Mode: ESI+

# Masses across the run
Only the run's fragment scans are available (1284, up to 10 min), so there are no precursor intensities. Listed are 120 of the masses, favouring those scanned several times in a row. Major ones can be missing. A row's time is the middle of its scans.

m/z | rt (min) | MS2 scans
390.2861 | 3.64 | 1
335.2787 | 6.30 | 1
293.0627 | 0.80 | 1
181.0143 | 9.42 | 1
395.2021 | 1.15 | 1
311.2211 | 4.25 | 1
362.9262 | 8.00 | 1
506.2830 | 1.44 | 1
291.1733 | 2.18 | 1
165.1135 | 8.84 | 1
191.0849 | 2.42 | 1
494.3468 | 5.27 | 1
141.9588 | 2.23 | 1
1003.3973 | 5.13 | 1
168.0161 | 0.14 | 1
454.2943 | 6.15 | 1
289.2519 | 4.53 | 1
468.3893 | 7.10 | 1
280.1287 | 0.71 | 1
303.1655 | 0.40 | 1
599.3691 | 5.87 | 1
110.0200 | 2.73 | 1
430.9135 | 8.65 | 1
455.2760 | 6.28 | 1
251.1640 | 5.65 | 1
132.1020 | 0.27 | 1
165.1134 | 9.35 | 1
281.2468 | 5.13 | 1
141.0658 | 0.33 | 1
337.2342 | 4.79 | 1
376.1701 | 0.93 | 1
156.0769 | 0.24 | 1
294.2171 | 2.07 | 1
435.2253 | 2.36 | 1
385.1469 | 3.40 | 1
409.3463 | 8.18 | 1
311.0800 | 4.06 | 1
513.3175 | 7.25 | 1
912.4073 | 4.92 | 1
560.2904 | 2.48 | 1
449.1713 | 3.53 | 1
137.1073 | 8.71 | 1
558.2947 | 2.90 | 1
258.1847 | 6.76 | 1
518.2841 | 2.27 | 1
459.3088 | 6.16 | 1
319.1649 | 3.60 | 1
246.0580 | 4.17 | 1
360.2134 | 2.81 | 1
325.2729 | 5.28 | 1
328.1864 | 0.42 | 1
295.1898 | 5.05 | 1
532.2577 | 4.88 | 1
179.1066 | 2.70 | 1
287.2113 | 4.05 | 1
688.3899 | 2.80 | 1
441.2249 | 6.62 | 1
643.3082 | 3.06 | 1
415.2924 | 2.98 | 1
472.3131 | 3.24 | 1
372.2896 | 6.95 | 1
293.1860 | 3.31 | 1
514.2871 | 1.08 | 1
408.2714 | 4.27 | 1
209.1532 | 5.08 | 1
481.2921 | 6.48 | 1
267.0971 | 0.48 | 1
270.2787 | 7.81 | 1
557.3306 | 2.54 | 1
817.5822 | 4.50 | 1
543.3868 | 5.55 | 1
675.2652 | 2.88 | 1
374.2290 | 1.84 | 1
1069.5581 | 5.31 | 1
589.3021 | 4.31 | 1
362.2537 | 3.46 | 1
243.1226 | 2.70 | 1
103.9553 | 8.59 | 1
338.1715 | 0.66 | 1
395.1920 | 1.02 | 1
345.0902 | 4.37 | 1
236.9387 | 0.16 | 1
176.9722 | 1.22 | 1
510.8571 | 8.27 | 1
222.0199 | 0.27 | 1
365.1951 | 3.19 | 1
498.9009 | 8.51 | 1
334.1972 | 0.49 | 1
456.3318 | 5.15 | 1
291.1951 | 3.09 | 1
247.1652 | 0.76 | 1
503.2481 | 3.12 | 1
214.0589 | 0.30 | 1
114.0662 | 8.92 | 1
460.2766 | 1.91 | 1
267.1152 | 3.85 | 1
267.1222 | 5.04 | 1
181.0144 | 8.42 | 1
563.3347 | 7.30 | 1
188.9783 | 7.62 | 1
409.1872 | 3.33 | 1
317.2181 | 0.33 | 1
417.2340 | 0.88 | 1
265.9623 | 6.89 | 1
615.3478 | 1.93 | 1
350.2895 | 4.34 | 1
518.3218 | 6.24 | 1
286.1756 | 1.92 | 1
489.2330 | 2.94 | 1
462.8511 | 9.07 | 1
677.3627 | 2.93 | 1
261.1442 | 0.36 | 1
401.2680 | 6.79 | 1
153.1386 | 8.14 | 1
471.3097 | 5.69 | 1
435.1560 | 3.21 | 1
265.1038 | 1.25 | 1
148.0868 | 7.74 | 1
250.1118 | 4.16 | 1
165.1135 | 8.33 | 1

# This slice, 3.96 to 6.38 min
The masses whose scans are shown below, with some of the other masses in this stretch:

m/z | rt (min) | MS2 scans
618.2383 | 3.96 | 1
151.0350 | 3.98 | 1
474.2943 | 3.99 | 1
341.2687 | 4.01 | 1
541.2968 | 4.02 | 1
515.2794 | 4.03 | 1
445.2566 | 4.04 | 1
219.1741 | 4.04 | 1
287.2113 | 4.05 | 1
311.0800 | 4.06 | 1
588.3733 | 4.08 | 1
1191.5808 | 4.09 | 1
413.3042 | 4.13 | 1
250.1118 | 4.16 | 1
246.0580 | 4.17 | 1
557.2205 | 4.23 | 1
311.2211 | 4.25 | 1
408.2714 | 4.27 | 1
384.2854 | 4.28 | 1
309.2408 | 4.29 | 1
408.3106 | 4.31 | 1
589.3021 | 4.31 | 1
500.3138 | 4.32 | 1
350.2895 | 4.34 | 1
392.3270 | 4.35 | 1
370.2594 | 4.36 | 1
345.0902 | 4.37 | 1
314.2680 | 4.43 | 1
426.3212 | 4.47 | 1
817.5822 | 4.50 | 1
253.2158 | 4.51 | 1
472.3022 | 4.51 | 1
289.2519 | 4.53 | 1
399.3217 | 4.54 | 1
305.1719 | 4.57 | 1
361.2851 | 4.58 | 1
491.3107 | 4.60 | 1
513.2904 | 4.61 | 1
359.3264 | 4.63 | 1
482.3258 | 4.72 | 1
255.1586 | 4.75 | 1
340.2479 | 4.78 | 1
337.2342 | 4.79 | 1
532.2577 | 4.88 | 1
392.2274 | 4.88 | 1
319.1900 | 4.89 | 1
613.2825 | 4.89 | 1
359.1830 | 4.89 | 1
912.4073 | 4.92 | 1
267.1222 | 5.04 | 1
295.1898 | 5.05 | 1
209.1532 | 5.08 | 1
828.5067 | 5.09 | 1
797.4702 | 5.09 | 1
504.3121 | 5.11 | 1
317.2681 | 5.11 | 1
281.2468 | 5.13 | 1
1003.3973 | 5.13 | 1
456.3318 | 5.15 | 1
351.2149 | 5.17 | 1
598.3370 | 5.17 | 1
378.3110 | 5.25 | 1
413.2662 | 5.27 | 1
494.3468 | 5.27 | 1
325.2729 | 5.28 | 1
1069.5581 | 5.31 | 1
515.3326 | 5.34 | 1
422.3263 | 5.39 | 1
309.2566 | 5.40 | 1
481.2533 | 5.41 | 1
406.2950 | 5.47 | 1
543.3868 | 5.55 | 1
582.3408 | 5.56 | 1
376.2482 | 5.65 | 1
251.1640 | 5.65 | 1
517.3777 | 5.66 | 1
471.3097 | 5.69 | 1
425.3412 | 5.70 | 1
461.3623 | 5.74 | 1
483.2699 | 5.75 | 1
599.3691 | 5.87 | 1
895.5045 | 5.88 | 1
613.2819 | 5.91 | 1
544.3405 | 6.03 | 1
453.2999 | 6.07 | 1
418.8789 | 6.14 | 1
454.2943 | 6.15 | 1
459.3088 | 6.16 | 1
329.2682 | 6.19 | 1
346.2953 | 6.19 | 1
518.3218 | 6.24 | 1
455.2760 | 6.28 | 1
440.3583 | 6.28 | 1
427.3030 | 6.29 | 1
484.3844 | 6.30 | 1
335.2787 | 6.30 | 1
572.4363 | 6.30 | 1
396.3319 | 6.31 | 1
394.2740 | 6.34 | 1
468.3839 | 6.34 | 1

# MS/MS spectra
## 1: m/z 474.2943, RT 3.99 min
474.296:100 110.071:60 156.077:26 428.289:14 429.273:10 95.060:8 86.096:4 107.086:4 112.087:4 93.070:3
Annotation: Composition C26H40N3O5+; not identified further. Estimated probability 0.97.
Annotated peaks:
  474.296 C26H40N3O5+ precursor
  429.273 C25H37N2O4+ (CH3NO lost)
  428.289 C25H38N3O3+ (CH2O2 lost)
  156.077 C6H10N3O2+
  112.087 C5H10N3+
  110.071 C5H8N3+
  107.086 C8H11+
  95.060 C5H7N2+
  93.070 C7H9+
  86.096 C5H12N+

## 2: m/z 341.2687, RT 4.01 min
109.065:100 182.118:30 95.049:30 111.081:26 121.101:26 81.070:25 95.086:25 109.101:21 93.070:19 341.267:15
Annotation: Composition C20H37O4+; not identified further. Estimated probability 1.00.
Annotated peaks:
  341.267 C20H37O4+ precursor
  121.101 C9H13+
  111.081 C7H11O+
  109.101 C8H13+
  109.065 C7H9O+
  95.086 C7H11+
  95.049 C6H7O+
  93.070 C7H9+
  81.070 C6H9+

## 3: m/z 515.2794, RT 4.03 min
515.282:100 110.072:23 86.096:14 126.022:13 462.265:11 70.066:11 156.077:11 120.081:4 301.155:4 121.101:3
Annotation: Low-mass fragments fit 121.101 C9H13+, 120.081 C8H10N+, 86.096 C5H12N+, 70.066 C4H8N+. Possible markers: 120.081 (phenylalanine immonium), 86.096 (leucine or isoleucine immonium), 70.066 (proline immonium). Formula: undetermined. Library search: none.

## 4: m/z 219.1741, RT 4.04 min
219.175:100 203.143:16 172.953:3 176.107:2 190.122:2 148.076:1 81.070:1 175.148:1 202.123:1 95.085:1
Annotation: Composition C15H23O+; not identified further. Estimated probability 0.92.
Annotated peaks:
  219.175 C15H23O+ precursor
  203.143 C14H19O+ (CH4 lost)
  175.148 C13H19+ (C2H4O lost)
  95.085 C7H11+
  81.070 C6H9+
Candidates, with the chance of each:
  2-[1-methyl-2,4-bis(prop-1-en-2-yl)cyclohexyl]ethenone, C=C(C)C1CCC(C)(C=C=O)C(C(=C)C)C1 as [M+H]+, p=8%
  9-methylpentacyclo[7.3.1.14,12.02,7.06,11]tetradecan-4-ol, CC12CC3C4CC5(O)CC3C(C1)C(C5)C4C2 as [M+H]+, p=5%
  C=C1CCC2C(C3C(C)(O)CCC13O)C2(C)C as [M+H-H2O]+, p=4%
  other, p=83%

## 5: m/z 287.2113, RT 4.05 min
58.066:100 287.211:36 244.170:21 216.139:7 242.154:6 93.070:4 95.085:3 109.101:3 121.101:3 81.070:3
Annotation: Formula C18H26N2O ([M+H]+), rings plus double bonds: 7. No structure assigned.
Annotated peaks:
  287.211 C18H27N2O+ precursor
  244.170 C16H22NO+ (C2H5N lost)
  242.154 C16H20NO+ (C2H7N lost)
  216.139 C14H18NO+ (C4H9N lost)
  58.066 C3H8N+

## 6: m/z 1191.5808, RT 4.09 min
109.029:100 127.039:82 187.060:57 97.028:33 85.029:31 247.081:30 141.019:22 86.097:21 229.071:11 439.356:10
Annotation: Low-mass fragments fit 86.097 C5H12N+, 85.029 C4H5O2+. Possible markers: 86.097 (leucine or isoleucine immonium). Formula: undetermined. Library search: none.

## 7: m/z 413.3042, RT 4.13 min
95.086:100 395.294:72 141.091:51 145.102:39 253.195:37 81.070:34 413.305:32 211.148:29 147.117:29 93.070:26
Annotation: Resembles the [M+H-H2O]+ spectrum of 9-acetyl-17-hydroxy-10,14-dimethyl-20-oxahexacyclo[11.9.0.0<2,10>.0<4,9>.0<14, 19>.0<19,21>]docosane (CC(=O)C12CCCCC1CC1C3CC4OC45CC(O)CCC5(C)C3CCC12C, m/z 369.2788); the precursor differs by +C2H4O. Ion formula C27H41O3+. The link is tentative.
Annotated peaks:
  413.305 C27H41O3+ precursor
  395.294 C27H39O2+ (H2O lost)
  211.148 C16H19+
  147.117 C11H15+
  145.102 C11H13+
  95.086 C7H11+
  93.070 C7H9+
  81.070 C6H9+

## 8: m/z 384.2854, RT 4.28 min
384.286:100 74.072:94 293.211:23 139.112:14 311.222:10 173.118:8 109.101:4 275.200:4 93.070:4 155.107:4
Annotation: Ion formula probably C20H38N3O4+. Estimated probability 0.76.
Annotated peaks:
  384.286 C20H38N3O4+ precursor
  311.222 C18H31O4+ (C2H7N3 lost)
  293.211 C18H29O3+ (C2H9N3O lost)
  275.200 C18H27O2+
  173.118 C9H17O3+
  155.107 C9H15O2+
  139.112 C9H15O+
  109.101 C8H13+
  93.070 C7H9+

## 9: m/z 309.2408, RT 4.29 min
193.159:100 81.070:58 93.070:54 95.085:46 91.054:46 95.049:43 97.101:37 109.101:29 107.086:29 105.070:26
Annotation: Composition C19H33O3+; not identified further. Estimated probability 1.00.
Annotated peaks:
  193.159 C13H21O+
  109.101 C8H13+
  107.086 C8H11+
  105.070 C8H9+
  97.101 C7H13+
  95.085 C7H11+
  95.049 C6H7O+
  93.070 C7H9+
  91.054 C7H7+
  81.070 C6H9+
Candidates for C19H34O4 [M+H-H2O]+, with the chance of each:
  Avocadyne Acetate, C#CCCCCCCCCCCCC(O)CC(O)COC(C)=O, p=11%
  other, p=89%

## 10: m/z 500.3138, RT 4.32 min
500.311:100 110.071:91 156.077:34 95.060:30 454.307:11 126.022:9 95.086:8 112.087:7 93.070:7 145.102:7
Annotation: Low-mass fragments fit 156.077 C6H10N3O2+, 145.102 C11H13+, 95.086 C7H11+, 95.060 C5H7N2+, 93.070 C7H9+. Tentative formulas, best first: C28H42N3O5+, score 0.18. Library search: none.

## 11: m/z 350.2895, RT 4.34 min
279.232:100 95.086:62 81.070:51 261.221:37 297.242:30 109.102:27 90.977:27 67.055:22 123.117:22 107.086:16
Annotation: Likely formula C18H36O5 ([M+NH4]+, ion C18H40NO5+). Estimated probability 0.95. Class: Fatty Acyls.
Annotated peaks:
  297.242 C18H33O3+ (2 H2O + NH3 lost)
  279.232 C18H31O2+
  261.221 C18H29O+
  123.117 C9H15+
  109.102 C8H13+
  107.086 C8H11+
  95.086 C7H11+
  81.070 C6H9+
  67.055 C5H7+
Candidates for C18H36O5 [M+NH4]+, with the chance of each:
  Isophloionolic acid, O=C(O)CCCCCCCC(O)C(O)CCCCCCCCO, p=19%
  other, p=81%

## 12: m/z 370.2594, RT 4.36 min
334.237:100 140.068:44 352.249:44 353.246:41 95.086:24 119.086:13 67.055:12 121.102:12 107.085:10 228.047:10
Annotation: Composition C20H36NO5+; not identified further. Estimated probability 1.00.
Annotated peaks:
  352.249 C20H34NO4+ (H2O lost)
  334.237 C20H32NO3+ (2 H2O lost)
  121.102 C9H13+
  119.086 C9H11+
  107.085 C8H11+
  95.086 C7H11+
  67.055 C5H7+

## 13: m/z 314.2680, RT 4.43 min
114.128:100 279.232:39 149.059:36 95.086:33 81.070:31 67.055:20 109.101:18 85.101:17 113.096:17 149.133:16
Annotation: Composition C18H36NO3+; not identified further. Estimated probability 0.93.
Annotated peaks:
  279.232 C18H31O2+ (H2O + NH3 lost)
  149.133 C11H17+
  113.096 C7H13O+
  109.101 C8H13+
  95.086 C7H11+
  85.101 C6H13+
  81.070 C6H9+
  67.055 C5H7+

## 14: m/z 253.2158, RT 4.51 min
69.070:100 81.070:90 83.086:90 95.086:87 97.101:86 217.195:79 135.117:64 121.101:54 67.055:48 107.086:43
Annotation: Composition C16H29O2+; not identified further. Estimated probability 1.00. Class: Fatty Acyls.
Annotated peaks:
  217.195 C16H25+ (2 H2O lost)
  135.117 C10H15+
  121.101 C9H13+
  107.086 C8H11+
  97.101 C7H13+
  95.086 C7H11+
  83.086 C6H11+
  81.070 C6H9+
  69.070 C5H9+
  67.055 C5H7+

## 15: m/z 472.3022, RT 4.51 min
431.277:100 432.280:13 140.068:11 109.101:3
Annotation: Ion formula probably C26H43NNaO5+. Another ion of the same compound would help confirm this. Estimated probability 0.59.
Annotated peaks:
  140.068 C5H11NNaO2+

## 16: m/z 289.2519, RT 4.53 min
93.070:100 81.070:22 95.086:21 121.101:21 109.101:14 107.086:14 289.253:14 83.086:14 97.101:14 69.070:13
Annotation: Composition C20H33O+; not identified further. Estimated probability 1.00. Class: Prenol lipids.
Annotated peaks:
  289.253 C20H33O+ precursor
  121.101 C9H13+
  109.101 C8H13+
  107.086 C8H11+
  97.101 C7H13+
  95.086 C7H11+
  93.070 C7H9+
  83.086 C6H11+
  81.070 C6H9+
  69.070 C5H9+

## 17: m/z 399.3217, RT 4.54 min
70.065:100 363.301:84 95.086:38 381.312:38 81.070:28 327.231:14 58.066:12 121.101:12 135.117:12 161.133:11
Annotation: Likely formula C22H42N2O4 ([M+H]+, ion C22H43N2O4+). Estimated probability 0.90.
Annotated peaks:
  381.312 C22H41N2O3+ (H2O lost)
  363.301 C22H39N2O2+ (2 H2O lost)
  161.133 C12H17+
  135.117 C10H15+
  121.101 C9H13+
  95.086 C7H11+
  81.070 C6H9+
  70.065 C4H8N+
  58.066 C3H8N+

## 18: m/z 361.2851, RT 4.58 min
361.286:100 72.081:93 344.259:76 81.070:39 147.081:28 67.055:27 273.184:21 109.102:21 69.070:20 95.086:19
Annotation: Composition C22H37N2O2+; not identified further. Estimated probability 0.99.
Annotated peaks:
  361.286 C22H37N2O2+ precursor
  344.259 C22H34NO2+ (NH3 lost)
  273.184 C18H25O2+ (C4H12N2 lost)
  147.081 C10H11O+
  109.102 C8H13+
  95.086 C7H11+
  81.070 C6H9+
  72.081 C4H10N+
  69.070 C5H9+
  67.055 C5H7+

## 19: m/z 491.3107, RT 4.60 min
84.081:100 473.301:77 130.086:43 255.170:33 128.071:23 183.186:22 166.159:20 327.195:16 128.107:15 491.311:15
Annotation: Ion formula probably C27H43N2O6+. Estimated probability 0.77.
Annotated peaks:
  491.311 C27H43N2O6+ precursor
  473.301 C27H41N2O5+ (H2O lost)
  327.195 C21H27O3+
  255.170 C13H23N2O3+
  183.186 C11H23N2+
  166.159 C11H20N+
  130.086 C6H12NO2+
  128.107 C7H14NO+
  128.071 C6H10NO2+
  84.081 C5H10N+

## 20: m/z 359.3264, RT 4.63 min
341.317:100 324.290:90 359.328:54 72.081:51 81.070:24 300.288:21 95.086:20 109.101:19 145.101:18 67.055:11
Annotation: Likely formula C20H42N2O3 ([M+H]+, ion C20H43N2O3+). Estimated probability 0.97.
Annotated peaks:
  359.328 C20H43N2O3+ precursor
  341.317 C20H41N2O2+ (H2O lost)
  324.290 C20H38NO2+ (H2O + NH3 lost)
  300.288 C18H38NO2+ (C2H5NO lost)
  145.101 C11H13+
  109.101 C8H13+
  95.086 C7H11+
  81.070 C6H9+
  72.081 C4H10N+
  67.055 C5H7+
Candidates for C20H42N2O3 [M+H]+, with the chance of each:
  NCCCCNC(=O)CCCCCCCCC(O)CCCCCCO (in silico), p=9%
  NCCCCNC(=O)CCCCCCCC(O)CCCCCCCO (in silico), p=7%
  other, p=84%

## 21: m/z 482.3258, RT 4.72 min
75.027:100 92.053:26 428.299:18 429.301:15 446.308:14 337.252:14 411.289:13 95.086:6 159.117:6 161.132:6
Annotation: Likely formula C27H47NO4S ([M+H]+, ion C27H48NO4S+). Estimated probability 0.92. Class: Steroids and steroid derivatives.
Annotated peaks:
  446.308 C27H44NO2S+ (2 H2O lost)
  428.299 C27H42NOS+ (3 H2O lost)
  337.252 C24H33O+
  161.132 C12H17+
  159.117 C12H15+
  95.086 C7H11+
  92.053 C3H10NS+
  75.027 C3H7S+
Candidates for C27H47NO4S [M+H]+, with the chance of each:
  CSCCNC(=O)CCC(C)C1CCC2C3C(O)CC4CC(O)CCC4(C)C3CC(O)C12C, p=45%
  CSCCNC(=O)CCC(C)C1CCC2C3C(O)C(O)C4CC(O)CCC4(C)C3CCC12C, p=14%
  CSCCNC(=O)CCC(C)C1C(O)CC2C3C(O)CC4CC(O)CCC4(C)C3CCC21C (in silico), p=3%
  other, p=38%

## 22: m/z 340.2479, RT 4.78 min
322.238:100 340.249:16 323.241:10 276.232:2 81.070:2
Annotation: Likely formula C19H33NO4 ([M+H]+, ion C19H34NO4+). Estimated probability 0.86.
Annotated peaks:
  340.249 C19H34NO4+ precursor
  322.238 C19H32NO3+ (H2O lost)

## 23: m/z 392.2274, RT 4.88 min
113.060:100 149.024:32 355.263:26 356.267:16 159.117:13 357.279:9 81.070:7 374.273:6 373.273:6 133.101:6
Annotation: [M+NH4]+ of C18H30O8; best candidate, uncertain: C=C(C)C(=O)OCCOCCOCCOCCOCCOC(=O)C(=C)C. This scan alone may not settle the call. Estimated probability 0.66.
Annotated peaks:
  159.117 C12H15+
  149.024 C8H5O3+
  133.101 C10H13+
  113.060 C6H9O2+
  81.070 C6H9+
Candidates for C18H30O8 [M+NH4]+, with the chance of each:
  C=C(C)C(=O)OCCOCCOCCOCCOCCOC(=O)C(=C)C, p=66%
  other, p=34%

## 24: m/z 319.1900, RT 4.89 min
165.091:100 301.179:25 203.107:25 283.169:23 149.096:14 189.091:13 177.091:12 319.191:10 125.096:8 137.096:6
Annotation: Composition C19H27O4+; not identified further. Estimated probability 1.00.
Annotated peaks:
  319.191 C19H27O4+ precursor
  301.179 C19H25O3+ (H2O lost)
  283.169 C19H23O2+ (2 H2O lost)
  203.107 C13H15O2+
  189.091 C12H13O2+
  177.091 C11H13O2+
  165.091 C10H13O2+
  149.096 C10H13O+
  137.096 C9H13O+
  125.096 C8H13O+

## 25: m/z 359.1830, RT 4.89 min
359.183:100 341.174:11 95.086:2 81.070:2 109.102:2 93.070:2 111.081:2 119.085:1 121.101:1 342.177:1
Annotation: Likely formula C19H28O5 ([M+Na]+, ion C19H28NaO5+). Estimated probability 0.91.
Annotated peaks:
  359.183 C19H28NaO5+ precursor
  341.174 C19H26NaO4+ (H2O lost)
  121.101 C9H13+
  119.085 C9H11+
  111.081 C7H11O+
  109.102 C8H13+
  95.086 C7H11+
  93.070 C7H9+
  81.070 C6H9+

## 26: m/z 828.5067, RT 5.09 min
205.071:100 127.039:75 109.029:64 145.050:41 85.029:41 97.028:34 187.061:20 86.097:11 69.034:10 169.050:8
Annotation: Likely formula C43H70O14 ([M+NH4]+, ion C43H74NO14+). Estimated probability 0.96. Class: Prenol lipids.
Annotated peaks:
  205.071 C8H13O6+
  187.061 C8H11O5+
  169.050 C8H9O4+
  145.050 C6H9O4+
  127.039 C6H7O3+
  109.029 C6H5O2+
  97.028 C5H5O2+
  85.029 C4H5O2+
  69.034 C4H5O+

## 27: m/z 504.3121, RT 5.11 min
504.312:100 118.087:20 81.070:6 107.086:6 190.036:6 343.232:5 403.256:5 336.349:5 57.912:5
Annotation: Likely formula C27H47NO4S ([M+Na]+, ion C27H47NNaO4S+). Estimated probability 0.90. Class: Steroids and steroid derivatives. Another ion of the same compound would help confirm this.
Annotated peaks:
  504.312 C27H47NNaO4S+ precursor
  403.256 C24H37NO2S+•
  343.232 C19H35O3S+
  118.087 C5H12NO2+
  107.086 C8H11+
  81.070 C6H9+

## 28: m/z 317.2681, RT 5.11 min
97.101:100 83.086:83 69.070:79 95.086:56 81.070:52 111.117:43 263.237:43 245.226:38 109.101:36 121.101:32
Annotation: Likely formula C18H36O4 ([M+H]+, ion C18H37O4+). Estimated probability 0.98. Class: Fatty Acyls.
Annotated peaks:
  263.237 C18H31O+ (3 H2O lost)
  245.226 C18H29+
  121.101 C9H13+
  111.117 C8H15+
  109.101 C8H13+
  97.101 C7H13+
  95.086 C7H11+
  83.086 C6H11+
  81.070 C6H9+
  69.070 C5H9+

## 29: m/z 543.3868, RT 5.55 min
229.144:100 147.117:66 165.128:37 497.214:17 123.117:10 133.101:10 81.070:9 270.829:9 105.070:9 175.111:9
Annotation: Low-mass fragments fit 165.128 C11H17O+, 147.117 C11H15+, 133.101 C10H13+, 123.117 C9H15+, 105.070 C8H9+, 81.070 C6H9+. Tentative formulas, best first: C30H55O8+, score 0.28. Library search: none.

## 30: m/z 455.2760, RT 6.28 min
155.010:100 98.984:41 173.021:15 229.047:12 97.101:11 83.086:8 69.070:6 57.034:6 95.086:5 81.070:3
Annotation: A weak lead: LPG O-15:1, C21H43O8P, [M+H]+. Estimated probability 0.51.
Annotated peaks:
  229.047 C6H14O7P+
  173.021 C3H10O6P+
  155.010 C3H8O5P+
  98.984 H4O4P+
  97.101 C7H13+
  95.086 C7H11+
  83.086 C6H11+
  69.070 C5H9+
  57.034 C3H5O+

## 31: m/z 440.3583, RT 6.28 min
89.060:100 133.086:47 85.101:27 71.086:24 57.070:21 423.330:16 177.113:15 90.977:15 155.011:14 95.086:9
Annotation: Tentatively CCCCCCCCCCOCCOCCOCCOCCOCCOCCO or a related isomer (C22H46O7, [M+NH4]+). Estimated probability 0.61. Class: Organooxygen compounds.
Annotated peaks:
  423.330 C22H47O7+ (NH3 lost)
  177.113 C8H17O4+
  133.086 C6H13O3+
  95.086 C7H11+
  89.060 C4H9O2+
  85.101 C6H13+
  71.086 C5H11+
  57.070 C4H9+

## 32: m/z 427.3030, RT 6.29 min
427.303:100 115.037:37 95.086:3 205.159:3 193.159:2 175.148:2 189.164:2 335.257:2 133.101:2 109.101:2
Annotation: Composition C22H44NaO6+; not identified further. This scan alone may not settle the call. Estimated probability 0.92.
Annotated peaks:
  427.303 C22H44NaO6+ precursor
  205.159 C14H21O+
  193.159 C13H21O+
  189.164 C14H21+
  175.148 C13H19+
  133.101 C10H13+
  115.037 C3H8NaO3+
  109.101 C8H13+
  95.086 C7H11+

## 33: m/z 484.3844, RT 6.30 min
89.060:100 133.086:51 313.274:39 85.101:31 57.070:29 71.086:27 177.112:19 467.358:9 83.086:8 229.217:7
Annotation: Tentatively CCCCCCCCCCOCCOCCOCCOCCOCCOCCOCCO or a related isomer (C24H50O8, [M+NH4]+). Estimated probability 0.66. Class: Organooxygen compounds.
Annotated peaks:
  467.358 C24H51O8+ (NH3 lost)
  229.217 C14H29O2+
  177.112 C8H17O4+
  133.086 C6H13O3+
  89.060 C4H9O2+
  85.101 C6H13+
  83.086 C6H11+
  71.086 C5H11+
  57.070 C4H9+

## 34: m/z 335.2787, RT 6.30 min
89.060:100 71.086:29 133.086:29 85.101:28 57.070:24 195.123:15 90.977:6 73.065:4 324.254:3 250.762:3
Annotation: Tentatively 2-[2-[2-(2-decoxyethoxy)ethoxy]ethoxy]ethanol, CCCCCCCCCCOCCOCCOCCOCCO or a related isomer (C18H38O5, [M+H]+). Estimated probability 0.69. Class: Organooxygen compounds.
Annotated peaks:
  195.123 C8H19O5+
  85.101 C6H13+
  73.065 C4H9O+
  71.086 C5H11+
  57.070 C4H9+

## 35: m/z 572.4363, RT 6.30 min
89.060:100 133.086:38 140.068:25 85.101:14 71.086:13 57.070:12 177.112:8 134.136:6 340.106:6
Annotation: Tentatively CCCCCCCCCCOCCOCCOCCOCCOCCOCCOCCOCCOCCO or a related isomer (C28H58O10, [M+NH4]+). Estimated probability 0.51. Class: Organooxygen compounds.
Annotated peaks:
  177.112 C8H17O4+
  133.086 C6H13O3+
  89.060 C4H9O2+
  85.101 C6H13+
  71.086 C5H11+
  57.070 C4H9+

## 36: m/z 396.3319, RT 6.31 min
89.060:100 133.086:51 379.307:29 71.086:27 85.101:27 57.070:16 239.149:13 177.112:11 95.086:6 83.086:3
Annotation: Tentatively 2-[2-[2-[2-(2-decoxyethoxy)ethoxy]ethoxy]ethoxy]ethanol, CCCCCCCCCCOCCOCCOCCOCCOCCO or a related isomer (C20H42O6, [M+NH4]+). Estimated probability 0.52. Class: Organooxygen compounds.
Annotated peaks:
  379.307 C20H43O6+ (NH3 lost)
  239.149 C10H23O6+
  177.112 C8H17O4+
  133.086 C6H13O3+
  95.086 C7H11+
  89.060 C4H9O2+
  85.101 C6H13+
  71.086 C5H11+
  57.070 C4H9+

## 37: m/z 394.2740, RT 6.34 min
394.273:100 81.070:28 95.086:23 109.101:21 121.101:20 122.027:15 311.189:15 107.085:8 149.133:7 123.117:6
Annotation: Tentative formulas, best first: C26H36NO2+, score 0.90. If right, neutral C26H35NO2, [M+H]+. Assuming C26H36NO2+: peaks explained: 149.133 C11H17+, 123.117 C9H15+, 121.101 C9H13+, 109.101 C8H13+, 107.085 C8H11+, 95.086 C7H11+, 81.070 C6H9+. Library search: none.

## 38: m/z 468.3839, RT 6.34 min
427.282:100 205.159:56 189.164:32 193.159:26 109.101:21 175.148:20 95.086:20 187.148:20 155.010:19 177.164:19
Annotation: Low-mass fragments fit 109.101 C8H13+, 95.086 C7H11+. Formula: undetermined. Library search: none.

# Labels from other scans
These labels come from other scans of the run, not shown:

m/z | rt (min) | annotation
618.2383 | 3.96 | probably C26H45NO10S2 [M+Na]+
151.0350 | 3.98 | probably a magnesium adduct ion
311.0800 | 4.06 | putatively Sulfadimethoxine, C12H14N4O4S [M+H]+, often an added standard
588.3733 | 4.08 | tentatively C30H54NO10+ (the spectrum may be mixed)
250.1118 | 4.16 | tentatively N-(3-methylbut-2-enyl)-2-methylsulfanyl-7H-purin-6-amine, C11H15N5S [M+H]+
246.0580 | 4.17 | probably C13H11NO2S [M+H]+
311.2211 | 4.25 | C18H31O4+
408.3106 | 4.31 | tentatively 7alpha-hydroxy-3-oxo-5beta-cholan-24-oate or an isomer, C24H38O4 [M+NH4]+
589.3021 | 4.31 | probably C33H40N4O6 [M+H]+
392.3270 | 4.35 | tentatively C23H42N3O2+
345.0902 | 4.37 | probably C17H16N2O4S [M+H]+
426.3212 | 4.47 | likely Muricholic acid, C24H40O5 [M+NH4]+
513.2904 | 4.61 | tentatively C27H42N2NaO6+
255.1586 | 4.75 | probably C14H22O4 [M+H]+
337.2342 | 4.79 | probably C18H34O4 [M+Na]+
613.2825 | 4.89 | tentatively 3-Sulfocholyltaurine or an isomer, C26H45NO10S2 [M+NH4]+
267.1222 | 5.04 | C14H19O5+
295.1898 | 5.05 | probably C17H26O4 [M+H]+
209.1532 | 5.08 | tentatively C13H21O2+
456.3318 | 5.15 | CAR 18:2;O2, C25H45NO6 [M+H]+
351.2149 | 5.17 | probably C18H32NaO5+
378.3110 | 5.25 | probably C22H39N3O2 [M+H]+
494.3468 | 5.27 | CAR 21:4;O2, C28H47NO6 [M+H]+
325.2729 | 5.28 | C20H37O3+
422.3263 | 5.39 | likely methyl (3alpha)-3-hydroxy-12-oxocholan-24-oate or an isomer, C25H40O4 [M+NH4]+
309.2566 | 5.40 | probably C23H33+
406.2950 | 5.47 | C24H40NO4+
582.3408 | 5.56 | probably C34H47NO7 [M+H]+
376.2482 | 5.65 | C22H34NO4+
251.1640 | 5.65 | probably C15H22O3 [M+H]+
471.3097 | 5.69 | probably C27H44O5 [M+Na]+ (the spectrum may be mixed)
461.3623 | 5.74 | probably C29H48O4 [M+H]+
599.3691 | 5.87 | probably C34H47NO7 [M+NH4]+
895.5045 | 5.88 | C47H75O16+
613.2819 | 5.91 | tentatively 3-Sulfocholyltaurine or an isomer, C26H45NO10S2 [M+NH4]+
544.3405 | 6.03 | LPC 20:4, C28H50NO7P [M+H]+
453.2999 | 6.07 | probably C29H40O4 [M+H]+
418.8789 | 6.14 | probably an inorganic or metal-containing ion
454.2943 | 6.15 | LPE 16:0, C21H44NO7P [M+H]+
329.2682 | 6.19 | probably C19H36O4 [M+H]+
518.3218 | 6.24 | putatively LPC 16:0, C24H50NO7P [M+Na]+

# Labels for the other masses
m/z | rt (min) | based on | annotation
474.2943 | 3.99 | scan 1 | C26H40N3O5+
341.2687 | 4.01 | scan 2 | C20H37O4+
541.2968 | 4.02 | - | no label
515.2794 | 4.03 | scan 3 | no label
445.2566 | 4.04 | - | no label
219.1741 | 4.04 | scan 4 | C15H23O+
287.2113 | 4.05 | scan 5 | probably C18H26N2O [M+H]+
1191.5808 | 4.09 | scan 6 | no label
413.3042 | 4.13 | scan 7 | C27H41O3+
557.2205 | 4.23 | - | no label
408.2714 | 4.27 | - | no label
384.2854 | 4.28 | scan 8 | tentatively C20H38N3O4+
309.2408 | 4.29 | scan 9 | C19H33O3+
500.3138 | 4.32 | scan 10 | no label
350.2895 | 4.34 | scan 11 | probably C18H36O5 [M+NH4]+
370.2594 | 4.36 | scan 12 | C20H36NO5+
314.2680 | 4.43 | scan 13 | C18H36NO3+
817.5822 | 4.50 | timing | probably [2M+H]+ of the molecule that gives 426.3212 (likely Muricholic acid)
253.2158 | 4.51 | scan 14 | C16H29O2+
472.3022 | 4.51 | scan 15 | tentatively C26H43NNaO5+
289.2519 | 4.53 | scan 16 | C20H33O+
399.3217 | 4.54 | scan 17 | probably C22H42N2O4 [M+H]+
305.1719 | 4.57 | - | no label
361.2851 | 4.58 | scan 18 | C22H37N2O2+
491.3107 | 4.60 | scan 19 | tentatively C27H43N2O6+
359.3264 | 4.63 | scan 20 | probably C20H42N2O3 [M+H]+
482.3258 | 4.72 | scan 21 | probably C27H47NO4S [M+H]+
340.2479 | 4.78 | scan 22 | probably C19H33NO4 [M+H]+
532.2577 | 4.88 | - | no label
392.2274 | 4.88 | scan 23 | tentatively C=C(C)C(=O)OCCOCCOCCOCCOCCOC(=O)C(=C)C, C18H30O8 [M+NH4]+, usually a lab contaminant
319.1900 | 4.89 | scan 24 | C19H27O4+
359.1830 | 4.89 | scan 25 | probably C19H28O5 [M+Na]+
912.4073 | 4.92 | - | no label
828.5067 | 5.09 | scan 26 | probably C43H70O14 [M+NH4]+
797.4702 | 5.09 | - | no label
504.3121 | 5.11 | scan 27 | probably C27H47NO4S [M+Na]+
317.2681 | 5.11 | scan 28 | probably C18H36O4 [M+H]+
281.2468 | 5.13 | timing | probably [M+H-2H2O]+ of the molecule that gives 317.2681 (C18H36O4)
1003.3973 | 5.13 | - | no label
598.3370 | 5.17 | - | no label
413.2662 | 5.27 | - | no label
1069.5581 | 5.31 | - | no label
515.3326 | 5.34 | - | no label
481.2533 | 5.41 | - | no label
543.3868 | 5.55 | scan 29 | no label
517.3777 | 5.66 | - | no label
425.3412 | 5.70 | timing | probably [M+H-2H2O]+ of the molecule that gives 461.3623 (C29H48O4)
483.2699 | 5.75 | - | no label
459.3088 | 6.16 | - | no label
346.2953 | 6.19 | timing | probably [M+NH4]+ of the molecule that gives 329.2682 (C19H36O4)
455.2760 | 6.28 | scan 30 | tentatively LPG O-15:1, C21H43O8P [M+H]+
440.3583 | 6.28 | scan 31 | tentatively CCCCCCCCCCOCCOCCOCCOCCOCCOCCO or an isomer, C22H46O7 [M+NH4]+, usually a lab contaminant
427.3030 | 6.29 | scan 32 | probably C22H44NaO6+
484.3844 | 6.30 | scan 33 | tentatively CCCCCCCCCCOCCOCCOCCOCCOCCOCCOCCO or an isomer, C24H50O8 [M+NH4]+, usually a lab contaminant
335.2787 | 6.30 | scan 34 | tentatively 2-[2-[2-(2-decoxyethoxy)ethoxy]ethoxy]ethanol or an isomer, C18H38O5 [M+H]+, usually a lab contaminant
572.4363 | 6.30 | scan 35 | tentatively CCCCCCCCCCOCCOCCOCCOCCOCCOCCOCCOCCOCCO or an isomer, C28H58O10 [M+NH4]+, usually a lab contaminant
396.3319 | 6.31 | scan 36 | tentatively 2-[2-[2-[2-(2-decoxyethoxy)ethoxy]ethoxy]ethoxy]ethanol or an isomer, C20H42O6 [M+NH4]+, usually a lab contaminant
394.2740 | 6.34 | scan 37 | no label
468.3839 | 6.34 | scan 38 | no label

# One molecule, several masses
- At 4.47 min, 2 masses probably come from one molecule, likely Muricholic acid (C24H40O5): 426.3212 [M+NH4]+ and 817.5822 [2M+H]+.
- At 5.11 min, 2 masses probably come from one molecule, C18H36O4: 317.2681 [M+H]+ and 281.2468 [M+H-2H2O]+.
- At 5.74 min, 2 masses probably come from one molecule, C29H48O4: 461.3623 [M+H]+ and 425.3412 [M+H-2H2O]+.
- At 6.19 min, 2 masses probably come from one molecule, C19H36O4: 329.2682 [M+H]+ and 346.2953 [M+NH4]+.